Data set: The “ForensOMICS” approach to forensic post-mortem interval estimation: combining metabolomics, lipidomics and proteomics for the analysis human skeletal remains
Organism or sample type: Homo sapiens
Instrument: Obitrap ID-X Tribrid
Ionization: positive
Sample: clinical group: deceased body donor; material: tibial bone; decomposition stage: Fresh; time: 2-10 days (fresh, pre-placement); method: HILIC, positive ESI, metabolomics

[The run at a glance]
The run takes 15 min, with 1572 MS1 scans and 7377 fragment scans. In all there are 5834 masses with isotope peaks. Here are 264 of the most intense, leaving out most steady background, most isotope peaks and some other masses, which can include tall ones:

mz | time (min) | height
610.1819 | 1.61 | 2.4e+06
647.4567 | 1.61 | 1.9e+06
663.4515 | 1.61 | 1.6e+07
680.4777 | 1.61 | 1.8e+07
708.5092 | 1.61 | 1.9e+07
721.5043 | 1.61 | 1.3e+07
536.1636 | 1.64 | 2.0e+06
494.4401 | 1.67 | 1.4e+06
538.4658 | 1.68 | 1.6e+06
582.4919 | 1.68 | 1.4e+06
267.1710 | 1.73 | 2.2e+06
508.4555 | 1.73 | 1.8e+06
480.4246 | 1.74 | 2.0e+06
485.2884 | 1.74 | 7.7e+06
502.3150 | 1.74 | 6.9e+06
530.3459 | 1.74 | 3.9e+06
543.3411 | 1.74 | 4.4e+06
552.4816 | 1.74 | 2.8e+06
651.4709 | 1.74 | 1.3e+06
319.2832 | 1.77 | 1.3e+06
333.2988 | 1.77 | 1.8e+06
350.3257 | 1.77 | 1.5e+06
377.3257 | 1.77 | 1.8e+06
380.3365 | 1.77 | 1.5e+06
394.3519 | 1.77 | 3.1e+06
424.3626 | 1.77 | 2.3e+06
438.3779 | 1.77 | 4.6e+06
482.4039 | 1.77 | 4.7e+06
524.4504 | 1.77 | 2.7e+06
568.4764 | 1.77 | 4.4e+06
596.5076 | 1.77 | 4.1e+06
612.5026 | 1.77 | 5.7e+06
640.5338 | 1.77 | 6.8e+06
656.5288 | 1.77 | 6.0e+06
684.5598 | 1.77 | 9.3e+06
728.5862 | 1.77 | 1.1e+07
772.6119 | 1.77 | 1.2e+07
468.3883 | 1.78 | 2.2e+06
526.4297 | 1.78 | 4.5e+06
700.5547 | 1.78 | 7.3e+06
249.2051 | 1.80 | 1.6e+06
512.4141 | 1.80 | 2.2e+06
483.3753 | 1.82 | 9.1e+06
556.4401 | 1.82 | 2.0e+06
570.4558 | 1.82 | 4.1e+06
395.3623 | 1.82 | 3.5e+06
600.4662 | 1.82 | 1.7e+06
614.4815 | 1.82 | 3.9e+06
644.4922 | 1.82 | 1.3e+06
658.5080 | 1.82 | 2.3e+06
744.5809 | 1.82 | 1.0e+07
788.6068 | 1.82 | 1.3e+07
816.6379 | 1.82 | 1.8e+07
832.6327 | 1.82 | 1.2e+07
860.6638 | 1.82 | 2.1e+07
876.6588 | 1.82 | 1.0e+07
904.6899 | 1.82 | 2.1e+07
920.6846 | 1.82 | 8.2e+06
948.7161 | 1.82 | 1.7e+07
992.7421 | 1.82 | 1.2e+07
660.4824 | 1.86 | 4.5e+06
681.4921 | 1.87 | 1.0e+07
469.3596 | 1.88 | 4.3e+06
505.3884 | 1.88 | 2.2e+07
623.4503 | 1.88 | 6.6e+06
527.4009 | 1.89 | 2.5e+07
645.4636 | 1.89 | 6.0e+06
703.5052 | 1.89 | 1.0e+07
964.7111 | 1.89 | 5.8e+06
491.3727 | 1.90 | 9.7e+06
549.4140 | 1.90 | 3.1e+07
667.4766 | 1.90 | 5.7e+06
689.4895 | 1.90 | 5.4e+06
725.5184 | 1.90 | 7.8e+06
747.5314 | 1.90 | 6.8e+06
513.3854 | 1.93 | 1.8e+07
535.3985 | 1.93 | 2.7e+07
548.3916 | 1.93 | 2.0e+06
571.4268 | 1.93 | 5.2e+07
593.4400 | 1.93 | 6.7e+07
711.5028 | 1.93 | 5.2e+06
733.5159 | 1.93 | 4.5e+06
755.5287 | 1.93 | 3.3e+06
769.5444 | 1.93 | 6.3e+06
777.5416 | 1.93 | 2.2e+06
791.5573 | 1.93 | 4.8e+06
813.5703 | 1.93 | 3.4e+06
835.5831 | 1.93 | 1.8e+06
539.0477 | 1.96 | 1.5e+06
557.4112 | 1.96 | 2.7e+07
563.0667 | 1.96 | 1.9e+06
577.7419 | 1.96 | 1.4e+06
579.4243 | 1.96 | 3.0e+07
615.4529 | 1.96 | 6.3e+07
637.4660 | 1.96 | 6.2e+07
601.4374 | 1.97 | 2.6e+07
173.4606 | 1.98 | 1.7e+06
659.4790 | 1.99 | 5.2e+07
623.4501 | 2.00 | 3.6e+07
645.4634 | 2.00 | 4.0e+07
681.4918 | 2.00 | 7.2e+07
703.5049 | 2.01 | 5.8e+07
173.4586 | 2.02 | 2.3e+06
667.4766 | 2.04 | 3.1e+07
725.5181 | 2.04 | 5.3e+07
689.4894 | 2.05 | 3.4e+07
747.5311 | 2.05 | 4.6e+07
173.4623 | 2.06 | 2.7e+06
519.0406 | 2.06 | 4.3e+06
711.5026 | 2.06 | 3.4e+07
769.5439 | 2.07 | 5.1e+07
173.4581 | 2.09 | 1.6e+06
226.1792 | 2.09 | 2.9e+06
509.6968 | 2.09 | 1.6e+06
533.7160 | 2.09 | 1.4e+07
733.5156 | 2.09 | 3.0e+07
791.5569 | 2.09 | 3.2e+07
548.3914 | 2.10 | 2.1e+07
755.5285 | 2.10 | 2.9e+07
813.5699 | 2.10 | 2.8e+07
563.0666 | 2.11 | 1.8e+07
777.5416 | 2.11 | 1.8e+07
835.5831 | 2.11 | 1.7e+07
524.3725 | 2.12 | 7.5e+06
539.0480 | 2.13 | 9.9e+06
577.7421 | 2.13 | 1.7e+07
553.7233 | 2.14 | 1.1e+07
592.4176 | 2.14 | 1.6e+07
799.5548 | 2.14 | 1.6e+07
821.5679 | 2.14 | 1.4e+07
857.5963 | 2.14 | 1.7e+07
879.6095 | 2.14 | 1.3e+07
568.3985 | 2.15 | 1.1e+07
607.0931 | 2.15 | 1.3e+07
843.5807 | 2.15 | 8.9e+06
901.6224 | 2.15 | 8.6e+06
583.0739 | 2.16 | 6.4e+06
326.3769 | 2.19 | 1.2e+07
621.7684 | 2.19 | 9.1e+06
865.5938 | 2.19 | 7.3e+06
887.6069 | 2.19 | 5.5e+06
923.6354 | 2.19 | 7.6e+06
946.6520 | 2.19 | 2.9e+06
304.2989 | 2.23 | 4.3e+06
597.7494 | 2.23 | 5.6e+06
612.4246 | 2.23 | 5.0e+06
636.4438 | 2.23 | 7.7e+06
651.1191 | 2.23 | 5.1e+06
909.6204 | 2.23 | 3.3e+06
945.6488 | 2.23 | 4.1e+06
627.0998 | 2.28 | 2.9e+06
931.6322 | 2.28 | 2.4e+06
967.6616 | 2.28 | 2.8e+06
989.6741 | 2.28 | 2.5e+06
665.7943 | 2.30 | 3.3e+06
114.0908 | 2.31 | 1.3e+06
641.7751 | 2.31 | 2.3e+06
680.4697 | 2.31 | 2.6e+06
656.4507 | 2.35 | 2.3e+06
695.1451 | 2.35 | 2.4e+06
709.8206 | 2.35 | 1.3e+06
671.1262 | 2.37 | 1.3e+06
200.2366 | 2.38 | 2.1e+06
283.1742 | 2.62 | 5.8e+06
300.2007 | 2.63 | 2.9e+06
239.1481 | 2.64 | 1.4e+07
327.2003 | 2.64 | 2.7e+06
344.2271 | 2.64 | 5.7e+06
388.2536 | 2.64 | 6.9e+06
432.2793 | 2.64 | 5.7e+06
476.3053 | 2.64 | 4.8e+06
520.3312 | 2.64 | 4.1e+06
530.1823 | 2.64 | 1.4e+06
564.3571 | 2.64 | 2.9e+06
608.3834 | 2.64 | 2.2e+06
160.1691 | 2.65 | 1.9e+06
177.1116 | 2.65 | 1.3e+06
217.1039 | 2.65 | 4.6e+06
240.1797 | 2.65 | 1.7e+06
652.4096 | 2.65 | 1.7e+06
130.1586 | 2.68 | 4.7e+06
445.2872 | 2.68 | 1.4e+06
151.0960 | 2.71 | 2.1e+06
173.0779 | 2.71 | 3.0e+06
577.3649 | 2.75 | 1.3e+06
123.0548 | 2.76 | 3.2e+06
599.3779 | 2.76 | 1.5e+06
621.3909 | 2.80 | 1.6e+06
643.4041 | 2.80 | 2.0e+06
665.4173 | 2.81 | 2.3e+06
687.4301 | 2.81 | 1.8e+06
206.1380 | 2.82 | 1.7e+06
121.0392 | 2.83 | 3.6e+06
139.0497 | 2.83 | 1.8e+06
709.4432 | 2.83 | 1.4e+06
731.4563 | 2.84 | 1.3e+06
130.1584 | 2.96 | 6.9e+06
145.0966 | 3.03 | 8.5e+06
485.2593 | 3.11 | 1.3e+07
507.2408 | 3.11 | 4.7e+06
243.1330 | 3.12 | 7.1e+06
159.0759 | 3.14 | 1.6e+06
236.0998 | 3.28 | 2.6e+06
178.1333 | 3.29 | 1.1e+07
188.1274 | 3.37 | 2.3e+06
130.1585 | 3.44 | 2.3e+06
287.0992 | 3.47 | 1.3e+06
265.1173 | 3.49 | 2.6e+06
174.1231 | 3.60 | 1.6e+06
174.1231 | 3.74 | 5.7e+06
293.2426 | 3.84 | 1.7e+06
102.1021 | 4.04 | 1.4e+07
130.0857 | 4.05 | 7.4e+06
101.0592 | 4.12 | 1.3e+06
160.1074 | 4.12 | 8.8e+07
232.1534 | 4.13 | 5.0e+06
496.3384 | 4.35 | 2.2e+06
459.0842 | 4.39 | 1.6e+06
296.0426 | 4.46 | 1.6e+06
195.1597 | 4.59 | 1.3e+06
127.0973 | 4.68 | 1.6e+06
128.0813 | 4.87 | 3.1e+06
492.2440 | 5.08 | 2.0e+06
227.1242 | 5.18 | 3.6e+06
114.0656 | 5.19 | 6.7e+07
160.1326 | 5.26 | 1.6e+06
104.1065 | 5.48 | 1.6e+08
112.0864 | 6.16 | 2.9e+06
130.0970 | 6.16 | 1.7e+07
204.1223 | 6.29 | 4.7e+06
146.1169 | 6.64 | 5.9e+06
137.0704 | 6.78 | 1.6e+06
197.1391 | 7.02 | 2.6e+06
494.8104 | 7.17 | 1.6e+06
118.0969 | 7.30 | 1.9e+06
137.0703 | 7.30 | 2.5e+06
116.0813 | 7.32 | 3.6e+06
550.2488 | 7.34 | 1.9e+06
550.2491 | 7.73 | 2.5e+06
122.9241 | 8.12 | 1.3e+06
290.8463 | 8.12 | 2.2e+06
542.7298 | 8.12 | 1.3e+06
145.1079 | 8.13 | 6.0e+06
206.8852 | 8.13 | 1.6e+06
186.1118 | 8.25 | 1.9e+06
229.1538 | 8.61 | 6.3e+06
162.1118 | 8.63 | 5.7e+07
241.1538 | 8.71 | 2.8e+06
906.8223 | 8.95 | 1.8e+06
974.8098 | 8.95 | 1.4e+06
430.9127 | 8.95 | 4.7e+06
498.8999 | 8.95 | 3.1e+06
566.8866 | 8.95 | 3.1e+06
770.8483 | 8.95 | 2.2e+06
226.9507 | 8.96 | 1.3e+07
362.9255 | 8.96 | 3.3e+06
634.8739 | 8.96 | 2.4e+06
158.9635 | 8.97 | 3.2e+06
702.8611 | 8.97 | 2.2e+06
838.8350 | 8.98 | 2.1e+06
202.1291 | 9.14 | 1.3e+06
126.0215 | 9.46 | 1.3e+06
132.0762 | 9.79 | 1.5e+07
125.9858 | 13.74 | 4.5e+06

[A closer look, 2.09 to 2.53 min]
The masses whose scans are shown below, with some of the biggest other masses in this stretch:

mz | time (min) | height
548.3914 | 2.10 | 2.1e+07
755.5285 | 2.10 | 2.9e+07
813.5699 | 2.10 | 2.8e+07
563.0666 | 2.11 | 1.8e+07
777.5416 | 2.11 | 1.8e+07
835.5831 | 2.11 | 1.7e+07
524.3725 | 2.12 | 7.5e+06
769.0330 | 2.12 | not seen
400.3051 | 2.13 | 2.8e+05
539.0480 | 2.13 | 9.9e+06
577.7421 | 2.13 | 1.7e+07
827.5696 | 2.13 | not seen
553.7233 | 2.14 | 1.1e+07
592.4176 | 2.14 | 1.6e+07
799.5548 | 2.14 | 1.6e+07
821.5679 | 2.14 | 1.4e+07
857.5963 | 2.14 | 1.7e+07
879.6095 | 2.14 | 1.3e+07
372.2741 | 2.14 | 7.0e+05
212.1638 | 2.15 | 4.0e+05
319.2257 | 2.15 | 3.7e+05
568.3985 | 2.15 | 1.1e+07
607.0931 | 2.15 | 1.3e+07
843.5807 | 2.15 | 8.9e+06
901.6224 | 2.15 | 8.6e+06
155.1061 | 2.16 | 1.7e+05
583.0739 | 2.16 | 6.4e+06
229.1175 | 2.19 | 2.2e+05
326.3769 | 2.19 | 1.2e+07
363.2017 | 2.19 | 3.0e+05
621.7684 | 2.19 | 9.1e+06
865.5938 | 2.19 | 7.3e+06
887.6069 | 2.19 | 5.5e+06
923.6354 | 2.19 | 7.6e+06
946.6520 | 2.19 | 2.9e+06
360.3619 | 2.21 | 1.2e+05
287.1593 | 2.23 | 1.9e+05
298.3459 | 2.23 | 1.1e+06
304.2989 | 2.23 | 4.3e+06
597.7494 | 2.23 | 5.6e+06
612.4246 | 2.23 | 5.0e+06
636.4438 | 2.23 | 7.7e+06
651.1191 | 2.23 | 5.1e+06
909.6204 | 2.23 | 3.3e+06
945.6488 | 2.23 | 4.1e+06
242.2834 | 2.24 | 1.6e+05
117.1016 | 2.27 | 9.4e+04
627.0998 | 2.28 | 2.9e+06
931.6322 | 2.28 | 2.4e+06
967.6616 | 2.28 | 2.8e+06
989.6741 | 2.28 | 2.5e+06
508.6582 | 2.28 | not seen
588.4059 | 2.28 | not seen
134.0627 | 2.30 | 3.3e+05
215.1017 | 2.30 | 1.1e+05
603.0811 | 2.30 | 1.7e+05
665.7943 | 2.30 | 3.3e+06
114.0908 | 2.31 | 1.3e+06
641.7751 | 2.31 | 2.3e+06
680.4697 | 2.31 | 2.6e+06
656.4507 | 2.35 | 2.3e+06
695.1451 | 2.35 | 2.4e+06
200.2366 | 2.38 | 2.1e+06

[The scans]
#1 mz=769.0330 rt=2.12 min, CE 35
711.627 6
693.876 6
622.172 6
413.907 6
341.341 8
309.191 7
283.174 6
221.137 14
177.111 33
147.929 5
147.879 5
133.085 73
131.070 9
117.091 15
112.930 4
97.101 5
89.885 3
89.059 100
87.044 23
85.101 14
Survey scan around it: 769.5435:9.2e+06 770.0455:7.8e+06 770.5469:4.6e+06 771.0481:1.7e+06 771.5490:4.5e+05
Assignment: Not annotated.

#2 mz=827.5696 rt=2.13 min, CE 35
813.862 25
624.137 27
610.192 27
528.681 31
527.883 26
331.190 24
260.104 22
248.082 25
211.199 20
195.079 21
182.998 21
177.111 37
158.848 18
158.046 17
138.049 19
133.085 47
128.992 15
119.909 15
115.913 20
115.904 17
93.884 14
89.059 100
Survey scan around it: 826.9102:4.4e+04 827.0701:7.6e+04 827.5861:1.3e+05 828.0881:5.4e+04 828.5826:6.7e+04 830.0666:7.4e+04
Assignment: Unassigned.

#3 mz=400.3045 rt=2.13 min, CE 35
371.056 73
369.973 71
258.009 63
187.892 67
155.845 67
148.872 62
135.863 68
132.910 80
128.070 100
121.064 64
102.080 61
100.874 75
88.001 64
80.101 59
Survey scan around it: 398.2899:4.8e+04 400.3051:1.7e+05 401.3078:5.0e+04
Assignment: Composition C22H42NO5+; not identified further. Some main peaks are unassigned, so the spectrum may be mixed.

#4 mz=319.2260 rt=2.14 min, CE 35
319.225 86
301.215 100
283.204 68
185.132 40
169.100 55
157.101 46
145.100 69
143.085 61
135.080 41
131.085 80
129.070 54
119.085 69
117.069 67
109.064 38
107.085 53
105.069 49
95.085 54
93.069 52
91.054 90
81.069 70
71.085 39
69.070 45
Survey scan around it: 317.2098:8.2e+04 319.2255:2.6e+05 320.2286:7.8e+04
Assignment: Composition C20H31O3+; not identified further.
Peaks:
69.070 = C5H9+
71.085 = C5H11+
81.069 = C6H9+
91.054 = C7H7+
93.069 = C7H9+
95.085 = C7H11+
105.069 = C8H9+
107.085 = C8H11+
109.064 = C7H9O+
117.069 = C9H9+
119.085 = C9H11+
129.070 = C10H9+
131.085 = C10H11+
135.080 = C9H11O+
143.085 = C11H11+
145.100 = C11H13+
157.101 = C12H13+
169.100 = C13H13+
185.132 = C14H17+
283.204 = C20H27O+ (loss of 2 H2O)
301.215 = C20H29O2+ (loss of H2O)
319.225 = C20H31O3+ (precursor)

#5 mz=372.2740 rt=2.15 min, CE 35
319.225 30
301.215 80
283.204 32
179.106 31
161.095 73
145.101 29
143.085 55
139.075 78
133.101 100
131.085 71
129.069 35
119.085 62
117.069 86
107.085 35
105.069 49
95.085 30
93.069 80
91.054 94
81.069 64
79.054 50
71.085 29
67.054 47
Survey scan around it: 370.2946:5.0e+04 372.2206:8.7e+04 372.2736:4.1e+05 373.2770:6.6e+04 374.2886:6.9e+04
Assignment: C20H38NO5+; most likely C20H34O5 as [M+NH4]+. No structure assigned. Class: Fatty Acyls.
Peaks:
67.054 = C5H7+
71.085 = C5H11+
79.054 = C6H7+
81.069 = C6H9+
91.054 = C7H7+
93.069 = C7H9+
95.085 = C7H11+
105.069 = C8H9+
107.085 = C8H11+
117.069 = C9H9+
119.085 = C9H11+
129.069 = C10H9+
131.085 = C10H11+
133.101 = C10H13+
139.075 = C8H11O2+
143.085 = C11H11+
145.101 = C11H13+
161.095 = C11H13O+
179.106 = C11H15O2+
283.204 = C20H27O+
301.215 = C20H29O2+
319.225 = C20H31O3+ (loss of 2 H2O + NH3)
Chance of each structure for C20H34O5 [M+NH4]+:
13,14-dihydro-15-keto-PGF2alpha (LMFA03010027), CCCCCC(=O)CCC1C(O)CC(O)C1CC=CCCCC(=O)O: 35%
other: 65%

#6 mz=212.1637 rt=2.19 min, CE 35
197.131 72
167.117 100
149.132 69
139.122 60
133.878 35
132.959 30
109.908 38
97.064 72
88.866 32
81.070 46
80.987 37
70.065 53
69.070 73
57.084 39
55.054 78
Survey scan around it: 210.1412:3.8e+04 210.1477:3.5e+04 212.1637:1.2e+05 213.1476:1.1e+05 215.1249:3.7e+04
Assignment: Tentative composition C12H22NO2+.

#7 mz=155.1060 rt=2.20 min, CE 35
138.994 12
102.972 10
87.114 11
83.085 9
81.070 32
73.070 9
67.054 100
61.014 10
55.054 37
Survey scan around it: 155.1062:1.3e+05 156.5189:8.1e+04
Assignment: C9H15O2+; most likely C9H14O2 as [M+H]+. No structure assigned.
Peaks:
55.054 = C4H7+
67.054 = C5H7+ (loss of C4H8O2)
81.070 = C6H9+ (loss of C3H6O2)
83.085 = C6H11+ (loss of C3H4O2)

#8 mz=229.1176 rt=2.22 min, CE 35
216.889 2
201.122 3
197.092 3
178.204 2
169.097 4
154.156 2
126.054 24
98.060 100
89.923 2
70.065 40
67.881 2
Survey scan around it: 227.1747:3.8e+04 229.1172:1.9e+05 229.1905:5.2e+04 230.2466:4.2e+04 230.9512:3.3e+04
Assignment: C10H17N2O4+; most likely C10H16N2O4 as [M+H]+. No structure assigned.
Peaks:
70.065 = C4H8N+
98.060 = C5H8NO+
126.054 = C6H8NO2+
169.097 = C8H13N2O2+ (loss of C2H4O2)
Chance of each structure for C10H16N2O4 [M+H]+:
methyl 2-[[2-(2-oxopyrrolidin-1-yl)acetyl]amino]propanoate, COC(=O)C(C)NC(=O)CN1CCCC1=O: 8%
COC(=O)C(C)NC(=O)C1CCCN1C=O (in silico): 5%
other: 87%

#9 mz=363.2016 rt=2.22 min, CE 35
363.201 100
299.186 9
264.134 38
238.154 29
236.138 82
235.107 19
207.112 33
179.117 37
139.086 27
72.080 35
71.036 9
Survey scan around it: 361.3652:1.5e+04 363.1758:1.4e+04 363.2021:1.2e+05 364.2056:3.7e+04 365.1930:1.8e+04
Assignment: Formula candidates: C18H27N4O4+ 0.86. The first would be C18H26N4O4 as [M+H]+. If C18H27N4O4+: assigned ions: 299.186 C17H23N4O+, 264.134 C13H18N3O3+, 238.154 C12H20N3O2+, 236.138 C12H18N3O2+, 235.107 C12H15N2O3+, 207.112 C11H15N2O2+, 179.117 C10H15N2O+, 139.086 C7H11N2O+, 72.080 C4H10N+. Precursor loses CH2O2 + H2O to 299.186.

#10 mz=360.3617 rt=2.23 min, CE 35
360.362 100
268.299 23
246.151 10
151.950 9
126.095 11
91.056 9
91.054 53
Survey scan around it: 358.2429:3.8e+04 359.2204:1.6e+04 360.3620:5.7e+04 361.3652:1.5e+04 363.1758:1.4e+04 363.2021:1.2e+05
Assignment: Likely Cetalkonium, CCCCCCCCCCCCCCCC[N+](C)(C)Cc1ccccc1 or a close isomer (C25H46N, [M]+). Class: Benzene and substituted derivatives. This scan alone may not settle the call.
Peaks:
91.054 = C7H7+
268.299 = C18H38N+ (loss of C7H8)
360.362 = C25H46N+ (precursor)

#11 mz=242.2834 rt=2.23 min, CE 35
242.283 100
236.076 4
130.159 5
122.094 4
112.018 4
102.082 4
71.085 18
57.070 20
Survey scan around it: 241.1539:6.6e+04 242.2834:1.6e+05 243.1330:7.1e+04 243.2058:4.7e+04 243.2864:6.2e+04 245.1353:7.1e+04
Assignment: Composition C16H36N+; not identified further.
Peaks:
57.070 = C4H9+
71.085 = C5H11+
130.159 = C8H20N+
242.283 = C16H36N+ (precursor)

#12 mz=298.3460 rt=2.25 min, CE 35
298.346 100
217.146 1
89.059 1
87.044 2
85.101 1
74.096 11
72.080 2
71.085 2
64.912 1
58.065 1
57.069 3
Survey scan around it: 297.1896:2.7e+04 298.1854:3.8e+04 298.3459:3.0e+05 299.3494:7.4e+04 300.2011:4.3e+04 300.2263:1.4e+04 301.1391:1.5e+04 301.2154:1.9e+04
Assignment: Composition C20H44N+; not identified further. Class: Organonitrogen compounds.
Peaks:
57.069 = C4H9+
58.065 = C3H8N+
71.085 = C5H11+
72.080 = C4H10N+
74.096 = C4H12N+
85.101 = C6H13+
298.346 = C20H44N+ (precursor)

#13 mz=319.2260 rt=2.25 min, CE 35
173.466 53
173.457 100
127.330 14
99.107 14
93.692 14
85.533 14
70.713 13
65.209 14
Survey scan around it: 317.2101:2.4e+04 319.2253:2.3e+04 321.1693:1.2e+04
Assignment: Comes out with scan 5, and together they fit one molecule, C20H34O5, as [M+NH4]+ there and [M+H-2H2O]+ here. So this ion is probably C20H31O3+.

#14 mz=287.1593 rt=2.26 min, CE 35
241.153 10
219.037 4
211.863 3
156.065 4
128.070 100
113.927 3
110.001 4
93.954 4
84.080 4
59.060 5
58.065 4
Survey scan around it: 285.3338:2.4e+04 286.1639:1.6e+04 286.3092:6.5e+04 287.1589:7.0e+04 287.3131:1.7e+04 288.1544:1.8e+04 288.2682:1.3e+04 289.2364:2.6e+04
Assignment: C13H23N2O5+; most likely C13H22N2O5 as [M+H]+. No structure assigned.
Peaks:
58.065 = C3H8N+
59.060 = C2H7N2+
128.070 = C6H10NO2+
156.065 = C7H10NO3+
241.153 = C12H21N2O3+ (loss of CH2O2)

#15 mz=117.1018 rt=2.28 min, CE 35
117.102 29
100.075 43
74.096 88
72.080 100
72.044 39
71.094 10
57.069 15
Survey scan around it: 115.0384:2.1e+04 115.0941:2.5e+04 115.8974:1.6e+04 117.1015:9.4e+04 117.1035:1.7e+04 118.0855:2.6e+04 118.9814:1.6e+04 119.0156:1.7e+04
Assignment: C5H13N2O+; most likely C5H12N2O as [M+H]+. No structure assigned. Class: Organic carbonic acids and derivatives.
Peaks:
57.069 = C4H9+ (loss of CH4N2O)
72.044 = C3H6NO+ (loss of C2H7N)
72.080 = C4H10N+ (loss of CH3NO)
74.096 = C4H12N+ (loss of HNCO)
100.075 = C5H10NO+ (loss of NH3)
117.102 = C5H13N2O+ (precursor)
Chance of each structure for C5H12N2O [M+H]+:
1,1-diethylurea, CCN(CC)C(N)=O: 48%
other: 52%

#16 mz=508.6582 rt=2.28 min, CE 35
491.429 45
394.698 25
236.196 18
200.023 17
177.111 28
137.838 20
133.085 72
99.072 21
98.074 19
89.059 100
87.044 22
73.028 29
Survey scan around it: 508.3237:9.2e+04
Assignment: No annotation.

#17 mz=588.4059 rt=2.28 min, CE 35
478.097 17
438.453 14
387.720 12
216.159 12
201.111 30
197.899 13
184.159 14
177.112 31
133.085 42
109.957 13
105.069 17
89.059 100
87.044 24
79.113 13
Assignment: Formula candidates: C29H59NNaO9+ 0.26.

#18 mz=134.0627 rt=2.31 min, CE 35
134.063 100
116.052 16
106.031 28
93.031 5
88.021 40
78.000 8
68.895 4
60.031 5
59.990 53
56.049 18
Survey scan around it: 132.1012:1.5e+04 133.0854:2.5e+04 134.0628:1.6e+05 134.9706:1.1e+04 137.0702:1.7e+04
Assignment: C5H12NOS+; most likely C5H11NOS as [M+H]+. No structure assigned.
Peaks:
56.049 = C3H6N+ (loss of C2H6OS)
59.990 = CH2NS+ (loss of C4H10O)
78.000 = CH4NOS+ (loss of C4H8)
88.021 = C3H6NS+ (loss of C2H6O)
106.031 = C3H8NOS+ (loss of C2H4)
116.052 = C5H10NS+ (loss of H2O)
134.063 = C5H12NOS+ (precursor)

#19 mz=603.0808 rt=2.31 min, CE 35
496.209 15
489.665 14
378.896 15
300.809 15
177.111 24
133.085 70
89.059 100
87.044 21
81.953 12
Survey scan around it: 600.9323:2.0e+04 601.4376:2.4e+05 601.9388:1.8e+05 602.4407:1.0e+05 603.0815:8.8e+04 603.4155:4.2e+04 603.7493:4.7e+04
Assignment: Formula candidates: C23H23O19+ 0.76. The first would be C23H22O19 as [M+H]+. If C23H23O19+: peaks explained: 133.085 C6H13O3+, 89.059 C4H9O2+, 87.044 C4H7O2+. The spectrum may be mixed.

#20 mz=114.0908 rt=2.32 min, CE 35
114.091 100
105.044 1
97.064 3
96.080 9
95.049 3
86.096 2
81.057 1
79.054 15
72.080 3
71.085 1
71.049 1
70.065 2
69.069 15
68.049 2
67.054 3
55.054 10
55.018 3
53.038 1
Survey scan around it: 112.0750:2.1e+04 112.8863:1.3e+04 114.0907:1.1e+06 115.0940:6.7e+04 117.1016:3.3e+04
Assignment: Composition C6H12NO+; not identified further.
Peaks:
55.018 = C3H3O+ (loss of C3H9N)
55.054 = C4H7+ (loss of C2H5NO)
67.054 = C5H7+ (loss of CH5NO)
68.049 = C4H6N+ (loss of C2H6O)
69.069 = C5H9+ (loss of CH3NO)
70.065 = C4H8N+ (loss of C2H4O)
71.049 = C4H7O+ (loss of C2H5N)
71.085 = C5H11+ (loss of HNCO)
72.080 = C4H10N+ (loss of C2H2O)
79.054 = C6H7+ (loss of H2O + NH3)
86.096 = C5H12N+ (loss of CO)
96.080 = C6H10N+ (loss of H2O)
97.064 = C6H9O+ (loss of NH3)
114.091 = C6H12NO+ (precursor)

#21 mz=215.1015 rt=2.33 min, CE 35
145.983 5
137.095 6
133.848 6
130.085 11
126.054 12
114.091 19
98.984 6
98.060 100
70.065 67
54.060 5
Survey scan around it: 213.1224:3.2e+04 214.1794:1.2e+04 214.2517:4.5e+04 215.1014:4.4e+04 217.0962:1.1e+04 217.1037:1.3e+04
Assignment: C9H15N2O4+; most likely C9H14N2O4 as [M+H]+. No structure assigned. Class: Carboxylic acids and derivatives.
Peaks:
70.065 = C4H8N+
98.060 = C5H8NO+
114.091 = C6H12NO+
126.054 = C6H8NO2+ (loss of C3H7NO2)
130.085 = C6H12NO2+ (loss of C3H3NO2)
Chance of each structure for C9H14N2O4 [M+H]+:
CC(NC(=O)C1CCCN1C=O)C(=O)O (in silico): 19%
other: 81%

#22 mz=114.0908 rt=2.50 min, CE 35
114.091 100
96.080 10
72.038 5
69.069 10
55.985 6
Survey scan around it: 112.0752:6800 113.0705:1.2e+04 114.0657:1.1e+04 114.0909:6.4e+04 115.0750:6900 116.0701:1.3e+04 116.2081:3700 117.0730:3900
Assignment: Composition C6H12NO+; not identified further.
Peaks:
69.069 = C5H9+ (loss of CH3NO)
96.080 = C6H10N+ (loss of H2O)
114.091 = C6H12NO+ (precursor)

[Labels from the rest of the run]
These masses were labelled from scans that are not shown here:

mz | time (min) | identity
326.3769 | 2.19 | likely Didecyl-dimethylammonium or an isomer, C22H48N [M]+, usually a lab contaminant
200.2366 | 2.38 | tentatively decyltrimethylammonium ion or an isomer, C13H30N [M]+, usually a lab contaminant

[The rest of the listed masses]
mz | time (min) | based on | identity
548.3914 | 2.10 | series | probably an ethoxylated polymer, one of a series with steps of C2H4O
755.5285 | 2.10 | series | probably an ethoxylated polymer, one of a series with steps of C2H4O
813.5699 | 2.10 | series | probably an ethoxylated polymer, one of a series with steps of C2H4O
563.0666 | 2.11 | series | probably an ethoxylated polymer, one of a series with steps of C2H4O
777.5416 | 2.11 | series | probably an ethoxylated polymer, one of a series with steps of C2H4O
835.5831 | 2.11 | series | probably an ethoxylated polymer, one of a series with steps of C2H4O
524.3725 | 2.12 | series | probably an ethoxylated polymer, one of a series with steps of C2H4O
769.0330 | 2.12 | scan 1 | unknown
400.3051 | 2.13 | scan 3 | probably C22H42NO5+ (the spectrum may be mixed), in a PEG-type series, so probably a contaminant
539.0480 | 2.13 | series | probably an ethoxylated polymer, one of a series with steps of C2H4O
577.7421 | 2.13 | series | probably an ethoxylated polymer, one of a series with steps of C2H4O
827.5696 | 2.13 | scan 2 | unknown
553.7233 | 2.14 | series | probably an ethoxylated polymer, one of a series with steps of C2H4O
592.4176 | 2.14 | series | probably an ethoxylated polymer, one of a series with steps of C2H4O
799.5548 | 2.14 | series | probably an ethoxylated polymer, one of a series with steps of C2H4O
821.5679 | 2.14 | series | probably an ethoxylated polymer, one of a series with steps of C2H4O
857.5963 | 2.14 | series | probably an ethoxylated polymer, one of a series with steps of C2H4O
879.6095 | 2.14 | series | probably an ethoxylated polymer, one of a series with steps of C2H4O
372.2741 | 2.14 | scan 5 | probably C20H34O5 [M+NH4]+
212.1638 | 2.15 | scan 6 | tentatively C12H22NO2+
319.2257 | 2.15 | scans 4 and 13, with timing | probably [M+H-2H2O]+ of the molecule that gives 372.2741 (C20H34O5)
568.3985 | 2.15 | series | probably an ethoxylated polymer, one of a series with steps of C2H4O
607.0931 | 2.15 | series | probably an ethoxylated polymer, one of a series with steps of C2H4O
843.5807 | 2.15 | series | probably an ethoxylated polymer, one of a series with steps of C2H4O
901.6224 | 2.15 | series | probably an ethoxylated polymer, one of a series with steps of C2H4O
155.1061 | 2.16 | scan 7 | probably C9H14O2 [M+H]+
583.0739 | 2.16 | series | probably an ethoxylated polymer, one of a series with steps of C2H4O
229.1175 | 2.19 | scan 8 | probably C10H16N2O4 [M+H]+
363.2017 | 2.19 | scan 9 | unknown
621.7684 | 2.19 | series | probably an ethoxylated polymer, one of a series with steps of C2H4O
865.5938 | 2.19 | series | probably an ethoxylated polymer, one of a series with steps of C2H4O
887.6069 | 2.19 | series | probably an ethoxylated polymer, one of a series with steps of C2H4O
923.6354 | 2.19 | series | probably an ethoxylated polymer, one of a series with steps of C2H4O
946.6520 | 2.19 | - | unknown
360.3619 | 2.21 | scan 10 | likely Cetalkonium or an isomer, C25H46N [M]+, usually a lab contaminant
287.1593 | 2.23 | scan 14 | probably C13H22N2O5 [M+H]+
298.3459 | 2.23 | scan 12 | C20H44N+
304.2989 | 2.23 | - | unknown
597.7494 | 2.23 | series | probably an ethoxylated polymer, one of a series with steps of C2H4O
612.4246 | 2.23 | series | probably an ethoxylated polymer, one of a series with steps of C2H4O
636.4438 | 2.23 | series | probably an ethoxylated polymer, one of a series with steps of C2H4O
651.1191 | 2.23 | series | probably an ethoxylated polymer, one of a series with steps of C2H4O
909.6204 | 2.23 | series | probably an ethoxylated polymer, one of a series with steps of C2H4O
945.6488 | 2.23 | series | probably an ethoxylated polymer, one of a series with steps of C2H4O
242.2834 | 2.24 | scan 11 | C16H36N+
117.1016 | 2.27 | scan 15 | probably C5H12N2O [M+H]+
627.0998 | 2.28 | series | probably an ethoxylated polymer, one of a series with steps of C2H4O
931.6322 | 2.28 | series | probably an ethoxylated polymer, one of a series with steps of C2H4O
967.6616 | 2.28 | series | probably an ethoxylated polymer, one of a series with steps of C2H4O
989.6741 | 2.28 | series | probably an ethoxylated polymer, one of a series with steps of C2H4O
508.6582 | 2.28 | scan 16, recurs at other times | unknown (perhaps background, or a peak's tail)
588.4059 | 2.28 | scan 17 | unknown
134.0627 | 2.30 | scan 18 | probably C5H11NOS [M+H]+
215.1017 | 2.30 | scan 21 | probably C9H14N2O4 [M+H]+
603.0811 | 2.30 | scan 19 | unknown
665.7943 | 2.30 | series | probably an ethoxylated polymer, one of a series with steps of C2H4O
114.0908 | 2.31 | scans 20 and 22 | C6H12NO+
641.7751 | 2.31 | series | probably an ethoxylated polymer, one of a series with steps of C2H4O
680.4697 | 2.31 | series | probably an ethoxylated polymer, one of a series with steps of C2H4O
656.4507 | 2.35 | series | probably an ethoxylated polymer, one of a series with steps of C2H4O
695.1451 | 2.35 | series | probably an ethoxylated polymer, one of a series with steps of C2H4O

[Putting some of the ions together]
- At 2.14 min, 2 masses probably come from one molecule, C20H34O5: 372.2741 [M+NH4]+ and 319.2257 [M+H-2H2O]+.